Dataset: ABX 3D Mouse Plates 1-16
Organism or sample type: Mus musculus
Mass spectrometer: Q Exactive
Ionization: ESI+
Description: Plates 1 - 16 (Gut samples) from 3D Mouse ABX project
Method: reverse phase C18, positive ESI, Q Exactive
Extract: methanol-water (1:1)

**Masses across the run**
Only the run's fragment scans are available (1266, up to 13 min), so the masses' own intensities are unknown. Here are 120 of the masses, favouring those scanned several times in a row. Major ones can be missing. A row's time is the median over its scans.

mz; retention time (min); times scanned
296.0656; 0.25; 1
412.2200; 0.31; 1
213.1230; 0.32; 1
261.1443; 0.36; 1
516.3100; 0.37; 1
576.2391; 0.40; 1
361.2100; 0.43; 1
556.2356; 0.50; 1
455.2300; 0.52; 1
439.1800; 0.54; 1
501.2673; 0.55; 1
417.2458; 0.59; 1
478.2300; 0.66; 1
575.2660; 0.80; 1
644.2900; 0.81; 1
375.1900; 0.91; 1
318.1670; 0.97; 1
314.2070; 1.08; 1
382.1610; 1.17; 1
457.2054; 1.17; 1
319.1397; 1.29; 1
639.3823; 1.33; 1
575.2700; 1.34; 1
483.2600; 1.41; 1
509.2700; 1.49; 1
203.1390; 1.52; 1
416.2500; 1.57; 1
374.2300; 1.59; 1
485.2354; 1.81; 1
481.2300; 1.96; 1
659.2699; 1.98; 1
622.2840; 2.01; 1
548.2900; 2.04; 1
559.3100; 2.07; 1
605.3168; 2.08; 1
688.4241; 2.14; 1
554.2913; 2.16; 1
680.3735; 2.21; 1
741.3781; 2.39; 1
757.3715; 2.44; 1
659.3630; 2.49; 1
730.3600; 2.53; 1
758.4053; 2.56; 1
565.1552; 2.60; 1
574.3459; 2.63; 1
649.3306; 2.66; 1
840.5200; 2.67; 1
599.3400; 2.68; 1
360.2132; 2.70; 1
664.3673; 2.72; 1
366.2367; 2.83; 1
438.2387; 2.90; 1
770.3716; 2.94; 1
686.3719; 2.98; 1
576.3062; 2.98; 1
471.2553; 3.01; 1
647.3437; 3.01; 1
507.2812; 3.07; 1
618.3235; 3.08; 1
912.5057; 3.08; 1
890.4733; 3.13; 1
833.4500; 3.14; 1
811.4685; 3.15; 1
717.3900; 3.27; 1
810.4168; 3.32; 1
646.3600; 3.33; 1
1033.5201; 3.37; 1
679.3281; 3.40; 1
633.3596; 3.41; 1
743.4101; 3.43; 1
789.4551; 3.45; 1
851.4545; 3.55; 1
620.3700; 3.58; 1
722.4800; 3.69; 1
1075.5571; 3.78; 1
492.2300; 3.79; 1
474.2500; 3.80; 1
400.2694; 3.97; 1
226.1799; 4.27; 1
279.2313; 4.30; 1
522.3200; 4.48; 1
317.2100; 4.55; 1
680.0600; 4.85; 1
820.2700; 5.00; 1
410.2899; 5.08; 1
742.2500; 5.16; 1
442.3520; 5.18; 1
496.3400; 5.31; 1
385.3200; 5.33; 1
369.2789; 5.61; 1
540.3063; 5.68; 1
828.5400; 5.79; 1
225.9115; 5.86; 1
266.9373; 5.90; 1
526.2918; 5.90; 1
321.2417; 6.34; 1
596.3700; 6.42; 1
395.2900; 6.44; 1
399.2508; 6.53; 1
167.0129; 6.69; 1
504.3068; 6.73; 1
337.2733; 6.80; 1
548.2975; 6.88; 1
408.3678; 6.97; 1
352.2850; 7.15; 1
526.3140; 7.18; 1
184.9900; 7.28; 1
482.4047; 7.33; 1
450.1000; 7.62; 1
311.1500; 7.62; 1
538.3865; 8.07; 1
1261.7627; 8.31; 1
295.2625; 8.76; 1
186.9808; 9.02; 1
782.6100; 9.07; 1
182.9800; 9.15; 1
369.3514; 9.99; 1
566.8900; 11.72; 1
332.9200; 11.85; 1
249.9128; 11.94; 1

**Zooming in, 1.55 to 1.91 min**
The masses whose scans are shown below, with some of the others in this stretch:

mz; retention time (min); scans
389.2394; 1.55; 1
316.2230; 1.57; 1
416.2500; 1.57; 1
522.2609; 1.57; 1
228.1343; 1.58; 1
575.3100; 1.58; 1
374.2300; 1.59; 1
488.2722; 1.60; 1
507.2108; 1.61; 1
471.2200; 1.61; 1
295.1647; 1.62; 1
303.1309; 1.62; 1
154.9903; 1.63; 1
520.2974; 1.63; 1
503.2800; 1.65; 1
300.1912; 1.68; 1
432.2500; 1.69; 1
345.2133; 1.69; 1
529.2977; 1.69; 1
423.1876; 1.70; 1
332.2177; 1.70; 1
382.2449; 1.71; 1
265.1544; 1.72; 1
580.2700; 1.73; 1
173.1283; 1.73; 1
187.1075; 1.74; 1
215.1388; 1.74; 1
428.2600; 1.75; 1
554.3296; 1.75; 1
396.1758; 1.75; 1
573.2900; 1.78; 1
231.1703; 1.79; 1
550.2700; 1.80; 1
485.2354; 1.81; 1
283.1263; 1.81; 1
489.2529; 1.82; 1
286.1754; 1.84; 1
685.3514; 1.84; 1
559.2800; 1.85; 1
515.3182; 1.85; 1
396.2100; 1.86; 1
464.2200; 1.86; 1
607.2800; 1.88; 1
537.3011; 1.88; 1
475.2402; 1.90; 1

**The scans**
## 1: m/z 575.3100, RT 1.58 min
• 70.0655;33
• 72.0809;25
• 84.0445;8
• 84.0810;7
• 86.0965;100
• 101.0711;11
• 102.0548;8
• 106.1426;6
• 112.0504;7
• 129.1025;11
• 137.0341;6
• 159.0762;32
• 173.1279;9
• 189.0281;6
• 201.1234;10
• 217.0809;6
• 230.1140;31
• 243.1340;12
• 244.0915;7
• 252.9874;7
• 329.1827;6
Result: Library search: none. No confident formula. Fragments with one fitting formula: 159.0762 C6H11N2O3+, 112.0504 C4H6N3O+, 102.0548 C4H8NO2+, 101.0711 C4H9N2O+, 86.0965 C5H12N+, 84.0810 C5H10N+, 84.0445 C4H6NO+, 72.0809 C4H10N+, 70.0655 C4H8N+.

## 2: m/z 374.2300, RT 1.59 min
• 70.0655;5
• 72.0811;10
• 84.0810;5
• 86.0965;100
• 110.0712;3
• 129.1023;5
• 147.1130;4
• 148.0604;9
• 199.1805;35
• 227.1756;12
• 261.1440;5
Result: [M+H]+ of C17H31N3O6; a weak lead is Ile-Ile-Glu, CCC(C)C(N)C(=O)NC(C(=O)NC(CCC(=O)O)C(=O)O)C(C)CC or something close to it.
Candidates for C17H31N3O6 [M+H]+, with the chance of each:
Ile-Ile-Glu, CCC(C)C(N)C(=O)NC(C(=O)NC(CCC(=O)O)C(=O)O)C(C)CC (0.16)
Leu-Leu-Glu, CC(C)CC(N)C(=O)NC(CC(C)C)C(=O)NC(CCC(=O)O)C(=O)O (0.10)
Ile-Leu-Glu, CCC(C)C(N)C(=O)NC(CC(C)C)C(=O)NC(CCC(=O)O)C(=O)O (0.07)
Leu-Ile-Glu, CCC(C)C(NC(=O)C(N)CC(C)C)C(=O)NC(CCC(=O)O)C(=O)O (0.05)
something else (0.62)
Assigned peaks:
70.0655 C4H8N+
72.0811 C4H10N+
84.0810 C5H10N+
86.0965 C5H12N+
148.0604 C5H10NO4+
199.1805 C11H23N2O+ (loss of C6H9NO5)
227.1756 C12H23N2O2+ (loss of C5H9NO4)
261.1440 C11H21N2O5+ (loss of C6H11NO)

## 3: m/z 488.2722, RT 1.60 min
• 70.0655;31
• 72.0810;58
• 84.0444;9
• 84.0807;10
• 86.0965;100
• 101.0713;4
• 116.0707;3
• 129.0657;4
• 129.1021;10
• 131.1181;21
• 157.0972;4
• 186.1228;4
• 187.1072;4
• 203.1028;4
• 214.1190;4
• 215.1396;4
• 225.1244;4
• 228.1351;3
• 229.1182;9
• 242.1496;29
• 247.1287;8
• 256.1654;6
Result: Ion formula probably C21H38N5O8+.
Assigned peaks:
70.0655 C4H8N+
72.0810 C4H10N+
84.0444 C4H6NO+
84.0807 C5H10N+
86.0965 C5H12N+
131.1181 C6H15N2O+
157.0972 C7H13N2O2+
186.1228 C8H16N3O2+
187.1072 C8H15N2O3+
203.1028 C8H15N2O4+
225.1244 C11H17N2O3+
229.1182 C10H17N2O4+
242.1496 C11H20N3O3+
247.1287 C10H19N2O5+
256.1654 C12H22N3O3+

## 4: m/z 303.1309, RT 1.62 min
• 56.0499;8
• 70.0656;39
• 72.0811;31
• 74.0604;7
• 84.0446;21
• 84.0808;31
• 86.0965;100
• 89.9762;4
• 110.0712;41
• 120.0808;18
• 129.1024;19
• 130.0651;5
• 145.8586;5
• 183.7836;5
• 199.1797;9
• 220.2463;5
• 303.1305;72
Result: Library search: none. No confident formula. Fragments with one fitting formula: 130.0651 C9H8N+, 120.0808 C8H10N+, 110.0712 C5H8N3+, 86.0965 C5H12N+, 84.0808 C5H10N+, 84.0446 C4H6NO+, 74.0604 C3H8NO+, 72.0811 C4H10N+, 70.0656 C4H8N+, 56.0499 C3H6N+.

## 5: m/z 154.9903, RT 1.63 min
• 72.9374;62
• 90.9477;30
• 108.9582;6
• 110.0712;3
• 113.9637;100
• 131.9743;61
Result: Reads as inorganic or metal-containing ion.

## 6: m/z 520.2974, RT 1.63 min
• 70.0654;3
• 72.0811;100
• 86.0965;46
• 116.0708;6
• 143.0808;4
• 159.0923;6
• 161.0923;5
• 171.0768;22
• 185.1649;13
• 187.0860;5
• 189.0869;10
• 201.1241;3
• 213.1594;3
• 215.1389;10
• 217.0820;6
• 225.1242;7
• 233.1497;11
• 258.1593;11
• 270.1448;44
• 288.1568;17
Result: [M+H]+ of C22H41N5O9; a weak lead is Seryl-Threonyl-Valyl-Leucyl-Threonine, CC(C)CC(NC(=O)C(NC(=O)C(NC(=O)C(N)CO)C(C)O)C(C)C)C(=O)NC(C(=O)O)C(C)O or something close to it.
Assigned peaks:
72.0811 C4H10N+
86.0965 C5H12N+
116.0708 C5H10NO2+
143.0808 C6H11N2O2+
159.0923 C10H11N2+
161.0923 C6H13N2O3+
171.0768 C7H11N2O3+
185.1649 C10H21N2O+
187.0860 C11H11N2O+
189.0869 C7H13N2O4+
215.1389 C10H19N2O3+
217.0820 C8H13N2O5+
225.1242 C11H17N2O3+
233.1497 C10H21N2O4+
258.1593 C15H20N3O+
270.1448 C12H20N3O4+

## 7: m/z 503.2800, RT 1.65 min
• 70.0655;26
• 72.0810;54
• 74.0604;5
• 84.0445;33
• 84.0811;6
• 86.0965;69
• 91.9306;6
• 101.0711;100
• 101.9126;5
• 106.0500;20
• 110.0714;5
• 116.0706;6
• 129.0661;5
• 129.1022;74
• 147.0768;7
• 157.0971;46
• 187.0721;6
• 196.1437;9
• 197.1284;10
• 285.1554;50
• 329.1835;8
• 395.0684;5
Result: Ion formula probably C21H39N6O8+. This scan alone may not settle the call.
Assigned peaks:
70.0655 C4H8N+
72.0810 C4H10N+
74.0604 C3H8NO+
84.0445 C4H6NO+
84.0811 C5H10N+
86.0965 C5H12N+
101.0711 C4H9N2O+
106.0500 C3H8NO3+
110.0714 C5H8N3+
116.0706 C5H10NO2+
129.0661 C5H9N2O2+
147.0768 C5H11N2O3+
157.0971 C7H13N2O2+
196.1437 C10H18N3O+
197.1284 C10H17N2O2+

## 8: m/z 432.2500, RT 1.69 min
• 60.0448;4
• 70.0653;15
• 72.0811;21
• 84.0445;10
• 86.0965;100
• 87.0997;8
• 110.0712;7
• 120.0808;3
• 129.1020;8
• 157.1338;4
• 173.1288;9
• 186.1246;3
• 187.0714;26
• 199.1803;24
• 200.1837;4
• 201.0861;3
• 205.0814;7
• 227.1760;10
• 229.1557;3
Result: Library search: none. No confident formula. Fragments with one fitting formula: 173.1288 C8H17N2O2+, 110.0712 C5H8N3+, 86.0965 C5H12N+, 84.0445 C4H6NO+, 72.0811 C4H10N+, 70.0653 C4H8N+.

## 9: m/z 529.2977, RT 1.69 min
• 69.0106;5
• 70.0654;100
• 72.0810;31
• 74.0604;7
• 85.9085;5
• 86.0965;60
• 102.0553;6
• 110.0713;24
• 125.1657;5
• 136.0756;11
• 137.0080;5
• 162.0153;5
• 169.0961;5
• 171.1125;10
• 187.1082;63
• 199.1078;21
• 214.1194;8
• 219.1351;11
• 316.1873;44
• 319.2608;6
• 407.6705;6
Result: Ion formula probably C23H41N6O8+.
Assigned peaks:
70.0654 C4H8N+
72.0810 C4H10N+
74.0604 C3H8NO+
86.0965 C5H12N+
102.0553 C4H8NO2+
110.0713 C5H8N3+
136.0756 C8H10NO+
137.0080 C3H5O6+
162.0153 C3H4N3O5+
171.1125 C8H15N2O2+
187.1082 C8H15N2O3+
199.1078 C9H15N2O3+
214.1194 C9H16N3O3+
219.1351 C10H15N6+
316.1873 C14H26N3O5+
319.2608 C17H31N6+

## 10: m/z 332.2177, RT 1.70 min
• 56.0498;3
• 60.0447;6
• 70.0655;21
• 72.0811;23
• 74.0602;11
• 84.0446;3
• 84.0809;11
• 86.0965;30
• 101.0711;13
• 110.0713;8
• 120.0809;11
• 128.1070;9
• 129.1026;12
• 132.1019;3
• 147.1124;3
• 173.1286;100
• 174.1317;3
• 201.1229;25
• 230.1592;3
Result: Ion C15H30N3O5+, likely [M+H]+ of C15H29N3O5; structure open.
Candidates for C15H29N3O5 [M+H]+, with the chance of each:
Thr-Val-Leu, CC(C)CC(NC(=O)C(NC(=O)C(N)C(C)O)C(C)C)C(=O)O (0.20)
Thr-Val-Ile, CCC(C)C(NC(=O)C(NC(=O)C(N)C(C)O)C(C)C)C(=O)O (0.14)
something else (0.66)
Assigned peaks:
60.0447 C2H6NO+
70.0655 C4H8N+
72.0811 C4H10N+
74.0602 C3H8NO+
84.0809 C5H10N+
86.0965 C5H12N+
101.0711 C4H9N2O+
110.0713 C5H8N3+
120.0809 C8H10N+
128.1070 C7H14NO+
173.1286 C8H17N2O2+ (loss of C7H13NO3)
201.1229 C9H17N2O3+ (loss of C6H13NO2)

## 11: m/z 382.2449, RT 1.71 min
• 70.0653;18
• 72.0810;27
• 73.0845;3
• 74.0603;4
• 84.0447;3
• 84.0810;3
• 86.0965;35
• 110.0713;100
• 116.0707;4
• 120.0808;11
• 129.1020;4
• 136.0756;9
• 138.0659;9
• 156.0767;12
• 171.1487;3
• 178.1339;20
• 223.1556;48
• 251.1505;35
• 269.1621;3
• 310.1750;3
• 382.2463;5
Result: [M+H]+ of C18H31N5O4; a weak lead is CCC(C)C(NC(=O)C(Cc1cnc[nH]1)NC(=O)C(N)CC(C)C)C(=O)O or something close to it. Likely class: Polypeptides.
Assigned peaks:
70.0653 C4H8N+
72.0810 C4H10N+
86.0965 C5H12N+
110.0713 C5H8N3+
120.0808 C8H10N+
136.0756 C8H10NO+
138.0659 C6H8N3O+
156.0767 C6H10N3O2+
178.1339 C10H16N3+
223.1556 C11H19N4O+ (loss of C7H13NO3)
251.1505 C12H19N4O2+ (loss of C6H13NO2)
382.2463 C18H32N5O4+ (precursor)

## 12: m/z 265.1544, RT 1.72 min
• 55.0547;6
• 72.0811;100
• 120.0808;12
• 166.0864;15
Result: [M+H]+ of C14H20N2O3; probably Valylphenylalanine, CC(C)C(N)C(=O)NC(Cc1ccccc1)C(=O)O or a near isomer.
Assigned peaks:
55.0547 C4H7+
72.0811 C4H10N+ (loss of C10H11NO3)
120.0808 C8H10N+ (loss of C6H11NO3)
166.0864 C9H12NO2+ (loss of C5H9NO)

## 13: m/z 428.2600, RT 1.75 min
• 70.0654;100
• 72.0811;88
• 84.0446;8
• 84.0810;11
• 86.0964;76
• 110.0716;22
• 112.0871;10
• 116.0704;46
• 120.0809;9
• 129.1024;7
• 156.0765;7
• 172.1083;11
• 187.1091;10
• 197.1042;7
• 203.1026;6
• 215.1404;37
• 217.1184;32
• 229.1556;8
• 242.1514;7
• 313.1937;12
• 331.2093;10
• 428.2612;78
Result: Ion C18H34N7O5+, likely [M+H]+ of C18H33N7O5; structure open.
Candidates for C18H33N7O5 [M+H]+, with the chance of each:
CC(C)C(N)C(=O)NCC(=O)NC(CCCNC(=N)N)C(=O)N1CCCC1C(=O)O (in silico) (0.10)
something else (0.90)
Assigned peaks:
70.0654 C4H8N+
72.0811 C4H10N+
84.0446 C4H6NO+
84.0810 C5H10N+
86.0964 C5H12N+
110.0716 C5H8N3+
112.0871 C5H10N3+
116.0704 C5H10NO2+
120.0809 C8H10N+
156.0765 C6H10N3O2+
172.1083 C7H14N3O2+
197.1042 C8H13N4O2+
203.1026 C8H15N2O4+
217.1184 C9H17N2O4+
229.1556 C11H21N2O3+ (loss of C7H13N5O2)
331.2093 C13H27N6O4+ (loss of C5H7NO)
428.2612 C18H34N7O5+ (precursor)

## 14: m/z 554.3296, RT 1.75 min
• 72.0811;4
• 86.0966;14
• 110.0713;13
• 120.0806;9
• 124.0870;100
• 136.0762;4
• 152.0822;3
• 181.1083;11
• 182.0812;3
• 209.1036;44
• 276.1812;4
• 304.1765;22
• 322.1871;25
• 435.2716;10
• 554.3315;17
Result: Ion C25H44N7O7+, likely [M+H]+ of C25H43N7O7; structure open. Likely class: Polypeptides.
Assigned peaks:
72.0811 C4H10N+
86.0966 C5H12N+
110.0713 C5H8N3+
120.0806 C8H10N+
124.0870 C6H10N3+
181.1083 C8H13N4O+
209.1036 C9H13N4O2+
435.2716 C21H35N6O4+ (loss of C4H9NO3)
554.3315 C25H44N7O7+ (precursor)

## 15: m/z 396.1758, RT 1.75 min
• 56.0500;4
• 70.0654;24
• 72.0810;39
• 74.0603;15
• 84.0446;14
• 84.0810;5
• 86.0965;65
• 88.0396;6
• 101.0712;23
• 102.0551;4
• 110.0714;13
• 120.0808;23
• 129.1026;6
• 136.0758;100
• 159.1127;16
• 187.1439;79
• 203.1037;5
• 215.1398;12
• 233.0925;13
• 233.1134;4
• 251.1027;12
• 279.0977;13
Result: [M+H]+ of C18H25N3O7; a weak lead is Thr-Glu-Phe, CC(O)C(N)C(=O)NC(CCC(=O)O)C(=O)NC(Cc1ccccc1)C(=O)O or something close to it. This scan alone may not settle the call.
Assigned peaks:
70.0654 C4H8N+
72.0810 C4H10N+
74.0603 C3H8NO+
84.0446 C4H6NO+
84.0810 C5H10N+
86.0965 C5H12N+
88.0396 C3H6NO2+
101.0712 C4H9N2O+
102.0551 C4H8NO2+
110.0714 C5H8N3+
120.0808 C8H10N+
136.0758 C8H10NO+
159.1127 C7H15N2O2+
187.1439 C9H19N2O2+
203.1037 C8H15N2O4+ (loss of C10H11NO3)
215.1398 C10H19N2O3+ (loss of C8H7NO4)
233.0925 C12H13N2O3+ (loss of C6H13NO4)
233.1134 C9H17N2O5+ (loss of C9H9NO2)
251.1027 C12H15N2O4+ (loss of C6H11NO3)
279.0977 C13H15N2O5+ (loss of C5H11NO2)

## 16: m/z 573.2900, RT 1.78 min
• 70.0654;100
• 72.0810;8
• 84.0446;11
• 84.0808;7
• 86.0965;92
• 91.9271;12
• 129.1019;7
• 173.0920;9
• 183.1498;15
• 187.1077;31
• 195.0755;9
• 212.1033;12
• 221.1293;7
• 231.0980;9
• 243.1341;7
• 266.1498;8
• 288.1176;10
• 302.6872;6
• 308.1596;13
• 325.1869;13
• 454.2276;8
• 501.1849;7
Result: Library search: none. No confident formula. Fragments with one fitting formula: 173.0920 C7H13N2O3+, 86.0965 C5H12N+, 84.0808 C5H10N+, 84.0446 C4H6NO+, 72.0810 C4H10N+, 70.0654 C4H8N+.

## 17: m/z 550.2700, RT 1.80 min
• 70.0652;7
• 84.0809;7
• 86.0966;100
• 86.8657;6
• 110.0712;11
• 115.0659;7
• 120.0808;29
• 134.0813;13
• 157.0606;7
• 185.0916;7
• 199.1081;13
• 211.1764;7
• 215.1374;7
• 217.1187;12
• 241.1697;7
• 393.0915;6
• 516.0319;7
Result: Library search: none. No confident formula. Fragments with one fitting formula: 157.0606 C6H9N2O3+, 134.0813 C5H12NO3+, 120.0808 C8H10N+, 110.0712 C5H8N3+, 86.0966 C5H12N+, 84.0809 C5H10N+, 70.0652 C4H8N+.

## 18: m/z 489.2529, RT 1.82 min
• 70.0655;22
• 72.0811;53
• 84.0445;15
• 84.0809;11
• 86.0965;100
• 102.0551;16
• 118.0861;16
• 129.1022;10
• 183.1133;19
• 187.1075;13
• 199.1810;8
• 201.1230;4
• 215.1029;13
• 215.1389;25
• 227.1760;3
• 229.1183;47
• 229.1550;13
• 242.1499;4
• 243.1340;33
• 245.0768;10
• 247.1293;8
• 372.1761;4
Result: Ion C21H37N4O9+, likely [M+H]+ of C21H36N4O9; structure open.
Assigned peaks:
70.0655 C4H8N+
72.0811 C4H10N+
84.0445 C4H6NO+
84.0809 C5H10N+
86.0965 C5H12N+
102.0551 C4H8NO2+
118.0861 C5H12NO2+
183.1133 C9H15N2O2+
187.1075 C8H15N2O3+
199.1810 C11H23N2O+
201.1230 C9H17N2O3+
215.1029 C9H15N2O4+
215.1389 C10H19N2O3+
229.1183 C10H17N2O4+
229.1550 C11H21N2O3+
242.1499 C11H20N3O3+
243.1340 C11H19N2O4+
245.0768 C9H13N2O6+
247.1293 C10H19N2O5+

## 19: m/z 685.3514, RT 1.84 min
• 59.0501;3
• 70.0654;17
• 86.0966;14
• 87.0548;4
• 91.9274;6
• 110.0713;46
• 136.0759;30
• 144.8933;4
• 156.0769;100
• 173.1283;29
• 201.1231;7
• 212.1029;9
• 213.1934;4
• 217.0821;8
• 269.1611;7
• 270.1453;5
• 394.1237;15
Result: Ion C29H49N8O11+, likely [M+H]+ of C29H48N8O11; structure open.
Assigned peaks:
70.0654 C4H8N+
86.0966 C5H12N+
110.0713 C5H8N3+
136.0759 C8H10NO+
156.0769 C6H10N3O2+
173.1283 C8H17N2O2+
201.1231 C9H17N2O3+
212.1029 C9H14N3O3+
217.0821 C8H13N2O5+
269.1611 C12H21N4O3+
394.1237 C17H20N3O8+

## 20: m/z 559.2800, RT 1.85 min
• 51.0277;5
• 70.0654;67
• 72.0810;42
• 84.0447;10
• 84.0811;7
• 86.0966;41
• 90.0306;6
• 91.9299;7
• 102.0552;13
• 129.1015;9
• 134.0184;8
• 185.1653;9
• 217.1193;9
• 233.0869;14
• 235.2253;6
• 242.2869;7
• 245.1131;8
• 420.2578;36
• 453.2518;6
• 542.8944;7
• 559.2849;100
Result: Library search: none. Formula candidates: C33H39N2O6+, score 0.21. Fragments with one fitting formula: 102.0552 C4H8NO2+, 86.0966 C5H12N+, 84.0811 C5H10N+, 84.0447 C4H6NO+, 72.0810 C4H10N+, 70.0654 C4H8N+.

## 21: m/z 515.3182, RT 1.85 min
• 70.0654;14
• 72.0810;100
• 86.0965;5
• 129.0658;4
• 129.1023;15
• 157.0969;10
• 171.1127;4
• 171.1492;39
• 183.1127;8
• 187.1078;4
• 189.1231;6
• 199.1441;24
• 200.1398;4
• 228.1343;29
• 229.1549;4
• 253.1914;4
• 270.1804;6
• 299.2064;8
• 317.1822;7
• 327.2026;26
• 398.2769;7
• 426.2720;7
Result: Ion C23H43N6O7+, likely [M+H]+ of C23H42N6O7; structure open.
Candidates for C23H42N6O7 [M+H]+, with the chance of each:
CC(NC(=O)C(NC(=O)C(C)NC(=O)CNC(=O)C(NC(=O)C(N)C(C)C)C(C)C)C(C)C)C(=O)O (in silico) (0.13)
something else (0.87)
Assigned peaks:
70.0654 C4H8N+
72.0810 C4H10N+
86.0965 C5H12N+
157.0969 C7H13N2O2+
171.1127 C8H15N2O2+
171.1492 C9H19N2O+
183.1127 C9H15N2O2+
187.1078 C8H15N2O3+
189.1231 C8H17N2O3+
199.1441 C10H19N2O2+
200.1398 C9H18N3O2+
228.1343 C10H18N3O3+
253.1914 C14H25N2O2+
270.1804 C13H24N3O3+
317.1822 C13H25N4O5+ (loss of C10H18N2O2)
327.2026 C15H27N4O4+ (loss of C8H16N2O3)
398.2769 C19H36N5O4+ (loss of C4H7NO3)
426.2720 C20H36N5O5+ (loss of C3H7NO2)

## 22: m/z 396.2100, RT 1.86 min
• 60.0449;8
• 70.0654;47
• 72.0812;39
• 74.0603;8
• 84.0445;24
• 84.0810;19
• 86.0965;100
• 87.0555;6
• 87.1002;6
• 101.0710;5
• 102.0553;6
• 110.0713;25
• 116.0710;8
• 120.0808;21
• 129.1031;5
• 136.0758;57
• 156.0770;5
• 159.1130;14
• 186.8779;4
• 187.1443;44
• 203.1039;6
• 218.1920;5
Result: Ion C19H30N3O6+, likely [M+H]+ of C19H29N3O6; structure open.
Candidates for C19H29N3O6 [M+H]+, with the chance of each:
Leu-Thr-Tyr, CC(C)CC(N)C(=O)NC(C(=O)NC(Cc1ccc(O)cc1)C(=O)O)C(C)O (0.08)
Thr-Leu-Tyr, CC(C)CC(NC(=O)C(N)C(C)O)C(=O)NC(Cc1ccc(O)cc1)C(=O)O (0.03)
something else (0.89)
Assigned peaks:
60.0449 C2H6NO+
70.0654 C4H8N+
72.0812 C4H10N+
74.0603 C3H8NO+
84.0445 C4H6NO+
84.0810 C5H10N+
86.0965 C5H12N+
87.0555 C3H7N2O+
101.0710 C4H9N2O+
102.0553 C4H8NO2+
110.0713 C5H8N3+
116.0710 C5H10NO2+
120.0808 C8H10N+
136.0758 C8H10NO+
156.0770 C6H10N3O2+
159.1130 C7H15N2O2+
187.1443 C9H19N2O2+

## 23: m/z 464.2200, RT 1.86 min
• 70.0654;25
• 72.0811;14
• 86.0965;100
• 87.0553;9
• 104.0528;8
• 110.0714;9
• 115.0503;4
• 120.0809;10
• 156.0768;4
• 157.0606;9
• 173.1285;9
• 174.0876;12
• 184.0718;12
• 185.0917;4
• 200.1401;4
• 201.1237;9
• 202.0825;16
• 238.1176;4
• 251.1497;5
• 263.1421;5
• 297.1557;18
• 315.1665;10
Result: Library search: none. No confident formula. Fragments with one fitting formula: 173.1285 C8H17N2O2+, 157.0606 C6H9N2O3+, 120.0809 C8H10N+, 110.0714 C5H8N3+, 87.0553 C3H7N2O+, 86.0965 C5H12N+, 72.0811 C4H10N+, 70.0654 C4H8N+.

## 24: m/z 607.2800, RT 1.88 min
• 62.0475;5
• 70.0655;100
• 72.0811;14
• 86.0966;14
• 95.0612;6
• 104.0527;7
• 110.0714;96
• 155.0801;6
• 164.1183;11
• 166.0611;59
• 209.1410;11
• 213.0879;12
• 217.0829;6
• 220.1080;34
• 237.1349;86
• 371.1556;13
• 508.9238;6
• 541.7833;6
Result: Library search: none. No confident formula. Fragments with one fitting formula: 164.1183 C9H14N3+, 110.0714 C5H8N3+, 86.0966 C5H12N+, 72.0811 C4H10N+, 70.0655 C4H8N+.

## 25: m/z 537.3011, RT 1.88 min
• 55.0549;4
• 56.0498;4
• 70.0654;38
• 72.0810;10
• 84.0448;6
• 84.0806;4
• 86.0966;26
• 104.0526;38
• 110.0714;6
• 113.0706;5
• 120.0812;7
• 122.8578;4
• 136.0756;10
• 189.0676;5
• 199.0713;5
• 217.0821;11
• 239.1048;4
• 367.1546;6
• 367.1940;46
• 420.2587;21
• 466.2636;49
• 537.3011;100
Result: Elutes with scan 21, and the two masses fit one molecule, C23H42N6O7, as [M+H]+ there and [M+Na]+ here. So this ion is probably C23H42N6NaO7+.
Assigned peaks:
55.0549 C4H7+
56.0498 C3H6N+
70.0654 C4H8N+
72.0810 C4H10N+
84.0448 C4H6NO+
84.0806 C5H10N+
86.0966 C5H12N+
110.0714 C5H8N3+
113.0706 C5H9N2O+
120.0812 C8H10N+
136.0756 C8H10NO+
217.0821 C8H13N2O5+
420.2587 C19H35N5NaO4+ (loss of C4H7NO3)
466.2636 C20H37N5NaO6+ (loss of C3H5NO)
537.3011 C23H42N6NaO7+ (precursor)

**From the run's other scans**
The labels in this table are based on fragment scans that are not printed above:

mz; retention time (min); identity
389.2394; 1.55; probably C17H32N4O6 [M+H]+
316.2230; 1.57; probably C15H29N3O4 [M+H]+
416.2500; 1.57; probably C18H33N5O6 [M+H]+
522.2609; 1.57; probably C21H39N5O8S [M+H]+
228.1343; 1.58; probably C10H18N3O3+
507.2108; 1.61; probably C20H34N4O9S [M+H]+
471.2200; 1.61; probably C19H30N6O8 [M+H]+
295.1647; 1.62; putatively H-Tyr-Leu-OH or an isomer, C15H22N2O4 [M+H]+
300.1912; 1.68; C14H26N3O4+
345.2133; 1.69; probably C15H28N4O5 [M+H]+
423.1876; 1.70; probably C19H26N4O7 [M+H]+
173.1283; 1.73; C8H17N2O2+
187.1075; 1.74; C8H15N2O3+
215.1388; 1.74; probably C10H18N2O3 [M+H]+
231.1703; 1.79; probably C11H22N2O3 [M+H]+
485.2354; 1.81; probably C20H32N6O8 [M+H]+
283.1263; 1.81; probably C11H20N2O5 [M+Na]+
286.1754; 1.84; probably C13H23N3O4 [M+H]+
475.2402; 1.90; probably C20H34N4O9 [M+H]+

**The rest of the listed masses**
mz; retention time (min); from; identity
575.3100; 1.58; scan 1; unknown
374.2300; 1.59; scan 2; tentatively Ile-Ile-Glu or an isomer, C17H31N3O6 [M+H]+
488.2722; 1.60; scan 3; tentatively C21H38N5O8+
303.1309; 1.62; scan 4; unknown
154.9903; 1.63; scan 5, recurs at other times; probably an inorganic or metal-containing ion (perhaps background, or a peak's tail)
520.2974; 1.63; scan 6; tentatively Seryl-Threonyl-Valyl-Leucyl-Threonine or an isomer, C22H41N5O9 [M+H]+
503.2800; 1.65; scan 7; tentatively C21H39N6O8+
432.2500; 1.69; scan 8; unknown
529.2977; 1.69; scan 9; tentatively C23H41N6O8+
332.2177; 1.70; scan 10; probably C15H29N3O5 [M+H]+
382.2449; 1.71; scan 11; tentatively CCC(C)C(NC(=O)C(Cc1cnc[nH]1)NC(=O)C(N)CC(C)C)C(=O)O or an isomer, C18H31N5O4 [M+H]+
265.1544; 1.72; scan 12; likely Valylphenylalanine or an isomer, C14H20N2O3 [M+H]+
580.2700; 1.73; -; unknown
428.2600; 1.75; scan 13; probably C18H33N7O5 [M+H]+
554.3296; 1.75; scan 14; probably C25H43N7O7 [M+H]+
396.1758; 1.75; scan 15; tentatively Thr-Glu-Phe or an isomer, C18H25N3O7 [M+H]+
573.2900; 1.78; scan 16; unknown
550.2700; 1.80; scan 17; unknown
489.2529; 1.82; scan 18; probably C21H36N4O9 [M+H]+
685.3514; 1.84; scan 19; probably C29H48N8O11 [M+H]+
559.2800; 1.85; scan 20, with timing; probably [M+2Na-H]+ of the molecule that gives 515.3182 (C23H42N6O7)
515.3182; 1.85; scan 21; probably C23H42N6O7 [M+H]+
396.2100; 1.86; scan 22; probably C19H29N3O6 [M+H]+
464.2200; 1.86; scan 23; unknown
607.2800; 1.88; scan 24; unknown
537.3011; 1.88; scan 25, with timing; probably [M+Na]+ of the molecule that gives 515.3182 (C23H42N6O7)

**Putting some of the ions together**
- At 1.85 min, 3 masses probably come from one molecule, C23H42N6O7: 515.3182 [M+H]+, 537.3011 [M+Na]+ and 559.2800 [M+2Na-H]+.